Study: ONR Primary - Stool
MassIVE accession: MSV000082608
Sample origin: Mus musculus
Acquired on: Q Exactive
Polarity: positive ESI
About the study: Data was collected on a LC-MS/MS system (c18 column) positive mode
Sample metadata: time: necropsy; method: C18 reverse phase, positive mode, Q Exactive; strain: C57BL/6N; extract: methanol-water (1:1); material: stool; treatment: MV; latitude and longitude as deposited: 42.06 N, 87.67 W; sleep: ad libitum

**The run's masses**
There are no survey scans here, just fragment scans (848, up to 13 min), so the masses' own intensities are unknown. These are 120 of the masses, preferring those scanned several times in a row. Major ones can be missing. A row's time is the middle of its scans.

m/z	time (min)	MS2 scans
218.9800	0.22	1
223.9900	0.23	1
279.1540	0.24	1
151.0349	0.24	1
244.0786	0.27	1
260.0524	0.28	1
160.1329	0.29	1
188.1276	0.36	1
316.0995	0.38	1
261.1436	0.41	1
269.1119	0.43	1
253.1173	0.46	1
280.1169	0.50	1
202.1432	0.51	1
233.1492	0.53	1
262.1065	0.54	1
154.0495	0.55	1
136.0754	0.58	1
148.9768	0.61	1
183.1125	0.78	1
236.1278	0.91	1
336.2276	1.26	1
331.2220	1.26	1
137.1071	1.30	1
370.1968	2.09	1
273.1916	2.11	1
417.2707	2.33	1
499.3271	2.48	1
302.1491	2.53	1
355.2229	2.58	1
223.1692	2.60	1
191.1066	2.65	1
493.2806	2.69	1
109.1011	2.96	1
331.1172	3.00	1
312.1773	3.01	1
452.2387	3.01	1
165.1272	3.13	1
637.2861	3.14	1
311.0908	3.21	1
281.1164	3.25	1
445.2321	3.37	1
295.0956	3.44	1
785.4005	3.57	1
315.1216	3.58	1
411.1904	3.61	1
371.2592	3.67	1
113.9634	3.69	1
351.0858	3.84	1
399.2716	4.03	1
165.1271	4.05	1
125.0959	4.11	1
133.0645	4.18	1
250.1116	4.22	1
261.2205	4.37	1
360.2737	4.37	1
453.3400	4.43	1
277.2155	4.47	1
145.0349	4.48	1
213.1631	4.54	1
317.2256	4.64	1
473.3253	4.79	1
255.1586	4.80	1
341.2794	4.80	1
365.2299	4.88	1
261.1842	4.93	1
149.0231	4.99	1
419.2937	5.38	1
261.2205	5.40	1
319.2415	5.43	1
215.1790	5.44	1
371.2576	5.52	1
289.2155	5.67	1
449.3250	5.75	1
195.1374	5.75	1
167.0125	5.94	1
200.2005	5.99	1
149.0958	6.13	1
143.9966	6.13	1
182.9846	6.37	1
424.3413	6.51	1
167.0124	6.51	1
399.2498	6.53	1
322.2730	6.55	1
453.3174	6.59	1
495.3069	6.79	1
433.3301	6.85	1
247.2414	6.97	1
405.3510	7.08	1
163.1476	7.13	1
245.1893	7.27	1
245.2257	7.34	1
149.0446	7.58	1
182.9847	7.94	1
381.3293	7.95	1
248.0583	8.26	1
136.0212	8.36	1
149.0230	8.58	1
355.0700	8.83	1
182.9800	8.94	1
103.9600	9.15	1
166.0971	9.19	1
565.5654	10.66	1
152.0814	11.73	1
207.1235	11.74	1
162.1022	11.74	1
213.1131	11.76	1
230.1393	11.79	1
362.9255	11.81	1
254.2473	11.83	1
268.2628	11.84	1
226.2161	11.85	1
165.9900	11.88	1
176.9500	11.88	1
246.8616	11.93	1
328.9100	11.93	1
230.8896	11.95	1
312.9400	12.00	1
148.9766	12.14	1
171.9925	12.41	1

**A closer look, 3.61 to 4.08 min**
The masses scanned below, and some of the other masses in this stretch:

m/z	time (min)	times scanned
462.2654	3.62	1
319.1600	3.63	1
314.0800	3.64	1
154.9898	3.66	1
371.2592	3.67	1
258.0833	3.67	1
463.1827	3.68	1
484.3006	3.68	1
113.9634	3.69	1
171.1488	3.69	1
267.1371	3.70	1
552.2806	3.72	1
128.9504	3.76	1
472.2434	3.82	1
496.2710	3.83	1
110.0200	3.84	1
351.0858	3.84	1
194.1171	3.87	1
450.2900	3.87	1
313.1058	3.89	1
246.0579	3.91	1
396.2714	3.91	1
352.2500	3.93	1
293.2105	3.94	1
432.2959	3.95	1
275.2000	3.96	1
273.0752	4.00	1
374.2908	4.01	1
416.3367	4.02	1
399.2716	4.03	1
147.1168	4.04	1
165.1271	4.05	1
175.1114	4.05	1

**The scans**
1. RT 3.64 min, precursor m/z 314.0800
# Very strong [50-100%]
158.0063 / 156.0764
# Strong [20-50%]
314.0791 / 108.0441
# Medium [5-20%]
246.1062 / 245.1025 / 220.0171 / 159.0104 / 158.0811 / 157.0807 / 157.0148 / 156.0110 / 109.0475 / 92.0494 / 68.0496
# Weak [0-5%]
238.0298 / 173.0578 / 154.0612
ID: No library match. Ranked ion formulas (unconfirmed): C12H16N3O5S+, score 0.61. If right, neutral C12H15N3O5S, [M+H]+. By mass alone: 158.0811 C7H12NO3+, 156.0764 C6H10N3O2+, 108.0441 C6H6NO+, 92.0494 C6H6N+, 68.0496 C4H6N+.

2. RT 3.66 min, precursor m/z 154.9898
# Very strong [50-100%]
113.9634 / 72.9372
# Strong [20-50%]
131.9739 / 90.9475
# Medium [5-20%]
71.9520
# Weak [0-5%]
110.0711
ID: Likely inorganic or metal-containing ion. (p = 0.80)

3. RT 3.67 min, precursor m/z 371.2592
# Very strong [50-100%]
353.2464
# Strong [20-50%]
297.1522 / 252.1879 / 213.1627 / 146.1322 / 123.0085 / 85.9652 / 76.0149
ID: Tentative composition C24H35O3+. This scan alone may not settle the call. (p = 0.80)

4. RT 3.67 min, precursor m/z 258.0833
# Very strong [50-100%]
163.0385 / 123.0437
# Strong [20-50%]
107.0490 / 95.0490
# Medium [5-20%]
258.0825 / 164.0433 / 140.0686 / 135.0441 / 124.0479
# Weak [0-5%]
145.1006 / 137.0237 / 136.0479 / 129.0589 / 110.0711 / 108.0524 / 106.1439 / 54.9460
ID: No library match. No confident formula. By mass alone: 123.0437 C7H7O2+, 107.0490 C7H7O+, 95.0490 C6H7O+.

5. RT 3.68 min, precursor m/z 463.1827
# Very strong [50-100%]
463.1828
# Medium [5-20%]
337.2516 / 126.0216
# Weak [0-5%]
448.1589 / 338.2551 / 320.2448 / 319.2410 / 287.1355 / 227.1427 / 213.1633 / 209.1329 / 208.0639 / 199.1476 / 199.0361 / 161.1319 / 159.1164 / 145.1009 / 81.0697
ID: Likely Diferuloyl putrescine, COc1cc(C=CC(=O)NCCCCNC(=O)C=Cc2ccc(O)c(OC)c2)ccc1O (C24H28N2O6, [M+Na]+). (p = 0.88) Class: Cinnamic acids and derivatives. Another ion of the same compound would help confirm this.

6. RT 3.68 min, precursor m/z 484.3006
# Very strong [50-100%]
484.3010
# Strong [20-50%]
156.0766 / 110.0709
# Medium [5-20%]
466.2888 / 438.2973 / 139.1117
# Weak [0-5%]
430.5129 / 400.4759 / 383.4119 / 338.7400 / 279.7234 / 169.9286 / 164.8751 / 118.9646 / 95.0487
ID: Ion C24H42N3O7+, likely [M+H]+ of C24H41N3O7; structure open. (p = 0.79). Class: Carboxylic acids and derivatives.
Chance of each structure for C24H41N3O7 [M+H]+:
  CC(CCCCCCCCCC(=O)NC(Cc1cnc[nH]1)C(=O)O)OC1OC(C)C(O)CC1O (in silico) 0.11
  other 0.89

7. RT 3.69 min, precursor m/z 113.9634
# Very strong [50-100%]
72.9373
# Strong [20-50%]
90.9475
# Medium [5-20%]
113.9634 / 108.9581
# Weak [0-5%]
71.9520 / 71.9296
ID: Reads as iron adduct ion (FeC2H4NO+). (p = 0.97)

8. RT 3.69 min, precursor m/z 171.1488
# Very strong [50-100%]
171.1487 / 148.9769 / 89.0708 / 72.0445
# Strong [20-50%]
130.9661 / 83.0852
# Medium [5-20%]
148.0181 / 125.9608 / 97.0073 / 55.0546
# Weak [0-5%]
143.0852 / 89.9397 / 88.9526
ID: [M+H]+ of C9H18N2O; a weak lead is 3-Cyclohexyl-1,1-dimethylurea, CN(C)C(=O)NC1CCCCC1 or something close to it. (p = 0.56).
Chance of each structure for C9H18N2O [M+H]+:
  3-Cyclohexyl-1,1-dimethylurea, CN(C)C(=O)NC1CCCCC1 0.48
  other 0.52

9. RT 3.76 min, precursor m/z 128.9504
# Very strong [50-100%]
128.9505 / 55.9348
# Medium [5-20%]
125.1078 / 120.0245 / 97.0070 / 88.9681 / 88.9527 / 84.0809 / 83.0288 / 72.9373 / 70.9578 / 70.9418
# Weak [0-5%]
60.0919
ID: Likely inorganic or metal-containing ion. (p = 0.80)

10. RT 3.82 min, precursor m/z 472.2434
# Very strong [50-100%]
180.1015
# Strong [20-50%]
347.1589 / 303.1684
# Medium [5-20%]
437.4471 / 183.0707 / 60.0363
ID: Tentative composition C25H34N3O6+. Another ion of the same compound would help confirm this. (p = 0.76)

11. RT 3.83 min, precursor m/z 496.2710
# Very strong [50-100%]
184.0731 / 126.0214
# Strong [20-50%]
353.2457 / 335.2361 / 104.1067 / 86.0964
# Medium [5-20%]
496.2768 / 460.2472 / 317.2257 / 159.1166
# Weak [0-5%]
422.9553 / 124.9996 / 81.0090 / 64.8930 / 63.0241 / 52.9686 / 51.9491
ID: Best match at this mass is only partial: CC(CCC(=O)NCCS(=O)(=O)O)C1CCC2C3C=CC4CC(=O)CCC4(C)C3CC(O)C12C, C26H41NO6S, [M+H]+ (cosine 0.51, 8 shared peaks). No confident formula. By mass alone: 159.1166 C12H15+, 104.1067 C5H14NO+, 86.0964 C5H12N+. Possible markers: 104.1067 (choline).

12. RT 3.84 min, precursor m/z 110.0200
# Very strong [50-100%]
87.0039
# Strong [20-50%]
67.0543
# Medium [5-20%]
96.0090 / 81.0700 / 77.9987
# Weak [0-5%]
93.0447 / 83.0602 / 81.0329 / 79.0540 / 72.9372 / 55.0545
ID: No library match. No confident formula.

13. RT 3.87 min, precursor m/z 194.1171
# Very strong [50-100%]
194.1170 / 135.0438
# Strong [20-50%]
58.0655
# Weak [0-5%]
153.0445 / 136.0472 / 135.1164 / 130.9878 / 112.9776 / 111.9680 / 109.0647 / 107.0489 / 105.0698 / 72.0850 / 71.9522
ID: [M]+ of C11H16NO2; a weak lead is (4-carboxyphenyl)methyl-trimethylazanium, C[N+](C)(C)Cc1ccc(C(=O)O)cc1 or something close to it. (p = 0.52).
Chance of each structure for C11H16NO2 [M]+:
  (4-carboxyphenyl)methyl-trimethylazanium, C[N+](C)(C)Cc1ccc(C(=O)O)cc1 0.49
  (3-carboxyphenyl)methyl-trimethylazanium, C[N+](C)(C)Cc1cccc(C(=O)O)c1 0.06
  other 0.45

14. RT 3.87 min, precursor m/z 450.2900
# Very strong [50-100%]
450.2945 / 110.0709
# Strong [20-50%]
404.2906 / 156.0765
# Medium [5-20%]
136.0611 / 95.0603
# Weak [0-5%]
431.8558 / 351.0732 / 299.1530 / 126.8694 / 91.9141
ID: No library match. No confident formula. By mass alone: 156.0765 C6H10N3O2+, 110.0709 C5H8N3+, 95.0603 C5H7N2+. Possible markers: 110.0709 (histidine immonium).

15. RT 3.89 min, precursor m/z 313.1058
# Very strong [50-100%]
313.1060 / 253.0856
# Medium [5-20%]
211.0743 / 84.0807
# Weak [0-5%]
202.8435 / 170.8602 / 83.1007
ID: Tentative composition C18H17O5+. (p = 0.63).
Chance of each structure for C18H16O5 [M+H]+:
  Combretastatin D-1, O=C1CCc2ccc(O)c(c2)Oc2ccc(cc2)C2OC2CO1 0.26
  O=C1CCc2ccc(O)c(c2)Oc2cccc(c2)C2OC2CO1 0.04
  other 0.70

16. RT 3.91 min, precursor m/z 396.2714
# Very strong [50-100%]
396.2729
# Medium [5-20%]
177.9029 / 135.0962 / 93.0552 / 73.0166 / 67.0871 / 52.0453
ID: Tentative composition C22H38NO5+. This scan alone may not settle the call.

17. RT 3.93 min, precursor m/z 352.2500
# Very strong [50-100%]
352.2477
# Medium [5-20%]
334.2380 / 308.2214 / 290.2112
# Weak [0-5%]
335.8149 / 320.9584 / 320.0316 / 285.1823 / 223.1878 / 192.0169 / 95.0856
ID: Tentative composition C20H34NO4+. (p = 0.75)

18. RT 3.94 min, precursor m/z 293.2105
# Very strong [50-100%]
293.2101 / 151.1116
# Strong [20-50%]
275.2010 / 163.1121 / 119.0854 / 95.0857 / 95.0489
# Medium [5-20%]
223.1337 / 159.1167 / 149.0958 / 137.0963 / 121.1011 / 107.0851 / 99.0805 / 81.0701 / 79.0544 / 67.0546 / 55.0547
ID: The ion is C18H29O3+. (p = 1.00)

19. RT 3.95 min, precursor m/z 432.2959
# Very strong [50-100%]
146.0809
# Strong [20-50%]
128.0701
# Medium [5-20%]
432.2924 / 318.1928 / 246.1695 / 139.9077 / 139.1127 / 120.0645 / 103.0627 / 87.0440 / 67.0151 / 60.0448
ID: Tentative composition C22H42NO7+. This scan alone may not settle the call. (p = 0.73)

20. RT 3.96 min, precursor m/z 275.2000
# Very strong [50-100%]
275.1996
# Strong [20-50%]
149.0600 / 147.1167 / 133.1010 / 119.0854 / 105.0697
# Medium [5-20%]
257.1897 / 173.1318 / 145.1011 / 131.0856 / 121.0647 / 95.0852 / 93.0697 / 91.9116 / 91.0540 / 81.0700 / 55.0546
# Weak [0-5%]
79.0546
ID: The ion is C18H27O2+. (p = 1.00)

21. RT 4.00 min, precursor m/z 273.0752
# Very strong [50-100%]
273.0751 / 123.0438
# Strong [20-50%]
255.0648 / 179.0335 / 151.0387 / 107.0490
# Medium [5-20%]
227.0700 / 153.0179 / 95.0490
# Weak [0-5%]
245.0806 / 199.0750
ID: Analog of Dihydrodaidzein (O=C1c2ccc(O)cc2OCC1c1ccc(O)cc1); mass difference +15.9949, +O. Likely C15H12O5, observed as [M+H]+. Suggests an extra oxygen (hydroxylated or oxidized form). The formula is firmer than the structure.

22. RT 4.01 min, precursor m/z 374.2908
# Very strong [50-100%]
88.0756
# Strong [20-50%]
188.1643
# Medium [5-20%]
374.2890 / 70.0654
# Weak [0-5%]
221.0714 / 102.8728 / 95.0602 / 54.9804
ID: Ion C20H40NO5+, likely [M+H]+ of C20H39NO5; structure open. (p = 0.83)

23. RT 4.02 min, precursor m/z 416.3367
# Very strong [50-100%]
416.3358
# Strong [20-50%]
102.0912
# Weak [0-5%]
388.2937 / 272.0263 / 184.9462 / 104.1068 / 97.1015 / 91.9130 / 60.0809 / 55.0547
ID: Tentative composition C23H46NO5+. This scan alone may not settle the call. (p = 0.79)

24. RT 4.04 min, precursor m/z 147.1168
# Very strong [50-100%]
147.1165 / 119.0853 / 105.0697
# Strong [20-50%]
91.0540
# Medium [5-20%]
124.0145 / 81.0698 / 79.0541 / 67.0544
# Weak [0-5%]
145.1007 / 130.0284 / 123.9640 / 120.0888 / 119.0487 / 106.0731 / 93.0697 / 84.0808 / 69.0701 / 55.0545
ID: The ion is C11H15+. (p = 1.00)

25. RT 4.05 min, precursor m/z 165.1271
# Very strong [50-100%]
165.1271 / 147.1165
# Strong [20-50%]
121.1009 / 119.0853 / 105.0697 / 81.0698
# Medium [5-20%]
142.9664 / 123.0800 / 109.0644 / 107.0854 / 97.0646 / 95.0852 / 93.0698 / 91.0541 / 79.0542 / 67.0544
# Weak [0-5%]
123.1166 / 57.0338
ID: The ion is C11H17O+. (p = 1.00) Class: Organooxygen compounds.

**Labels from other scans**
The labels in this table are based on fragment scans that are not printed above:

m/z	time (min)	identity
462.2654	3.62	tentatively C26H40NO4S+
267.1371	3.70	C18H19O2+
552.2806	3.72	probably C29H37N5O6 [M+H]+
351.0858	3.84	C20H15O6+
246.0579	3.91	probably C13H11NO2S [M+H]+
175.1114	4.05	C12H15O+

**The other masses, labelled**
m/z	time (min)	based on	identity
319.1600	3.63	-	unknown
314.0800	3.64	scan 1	unknown
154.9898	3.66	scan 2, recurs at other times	probably an inorganic or metal-containing ion (perhaps background, or a peak's tail)
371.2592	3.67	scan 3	tentatively C24H35O3+
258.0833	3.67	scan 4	unknown
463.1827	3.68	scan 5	likely Diferuloyl putrescine, C24H28N2O6 [M+Na]+
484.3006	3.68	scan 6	probably C24H41N3O7 [M+H]+
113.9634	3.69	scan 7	probably an iron adduct ion
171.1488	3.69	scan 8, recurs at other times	tentatively 3-Cyclohexyl-1,1-dimethylurea or an isomer, C9H18N2O [M+H]+ (perhaps background, or a peak's tail)
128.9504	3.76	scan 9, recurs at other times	probably an inorganic or metal-containing ion (perhaps background, or a peak's tail)
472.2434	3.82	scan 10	tentatively C25H34N3O6+
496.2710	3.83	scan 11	unknown
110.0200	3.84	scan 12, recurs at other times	unknown (perhaps background, or a peak's tail)
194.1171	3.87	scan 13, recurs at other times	tentatively (4-carboxyphenyl)methyl-trimethylazanium or an isomer, C11H16NO2 [M]+, usually a lab contaminant (perhaps background, or a peak's tail)
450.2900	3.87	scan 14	unknown
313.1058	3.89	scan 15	tentatively C18H17O5+
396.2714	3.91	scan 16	tentatively C22H38NO5+
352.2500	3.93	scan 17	tentatively C20H34NO4+
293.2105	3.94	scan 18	C18H29O3+
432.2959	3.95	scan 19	tentatively C22H42NO7+
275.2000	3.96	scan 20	C18H27O2+
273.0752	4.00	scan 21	probably C15H12O5 [M+H]+
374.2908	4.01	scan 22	probably C20H39NO5 [M+H]+
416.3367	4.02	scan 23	tentatively C23H46NO5+
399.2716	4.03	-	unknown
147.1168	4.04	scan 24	C11H15+
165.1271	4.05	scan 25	C11H17O+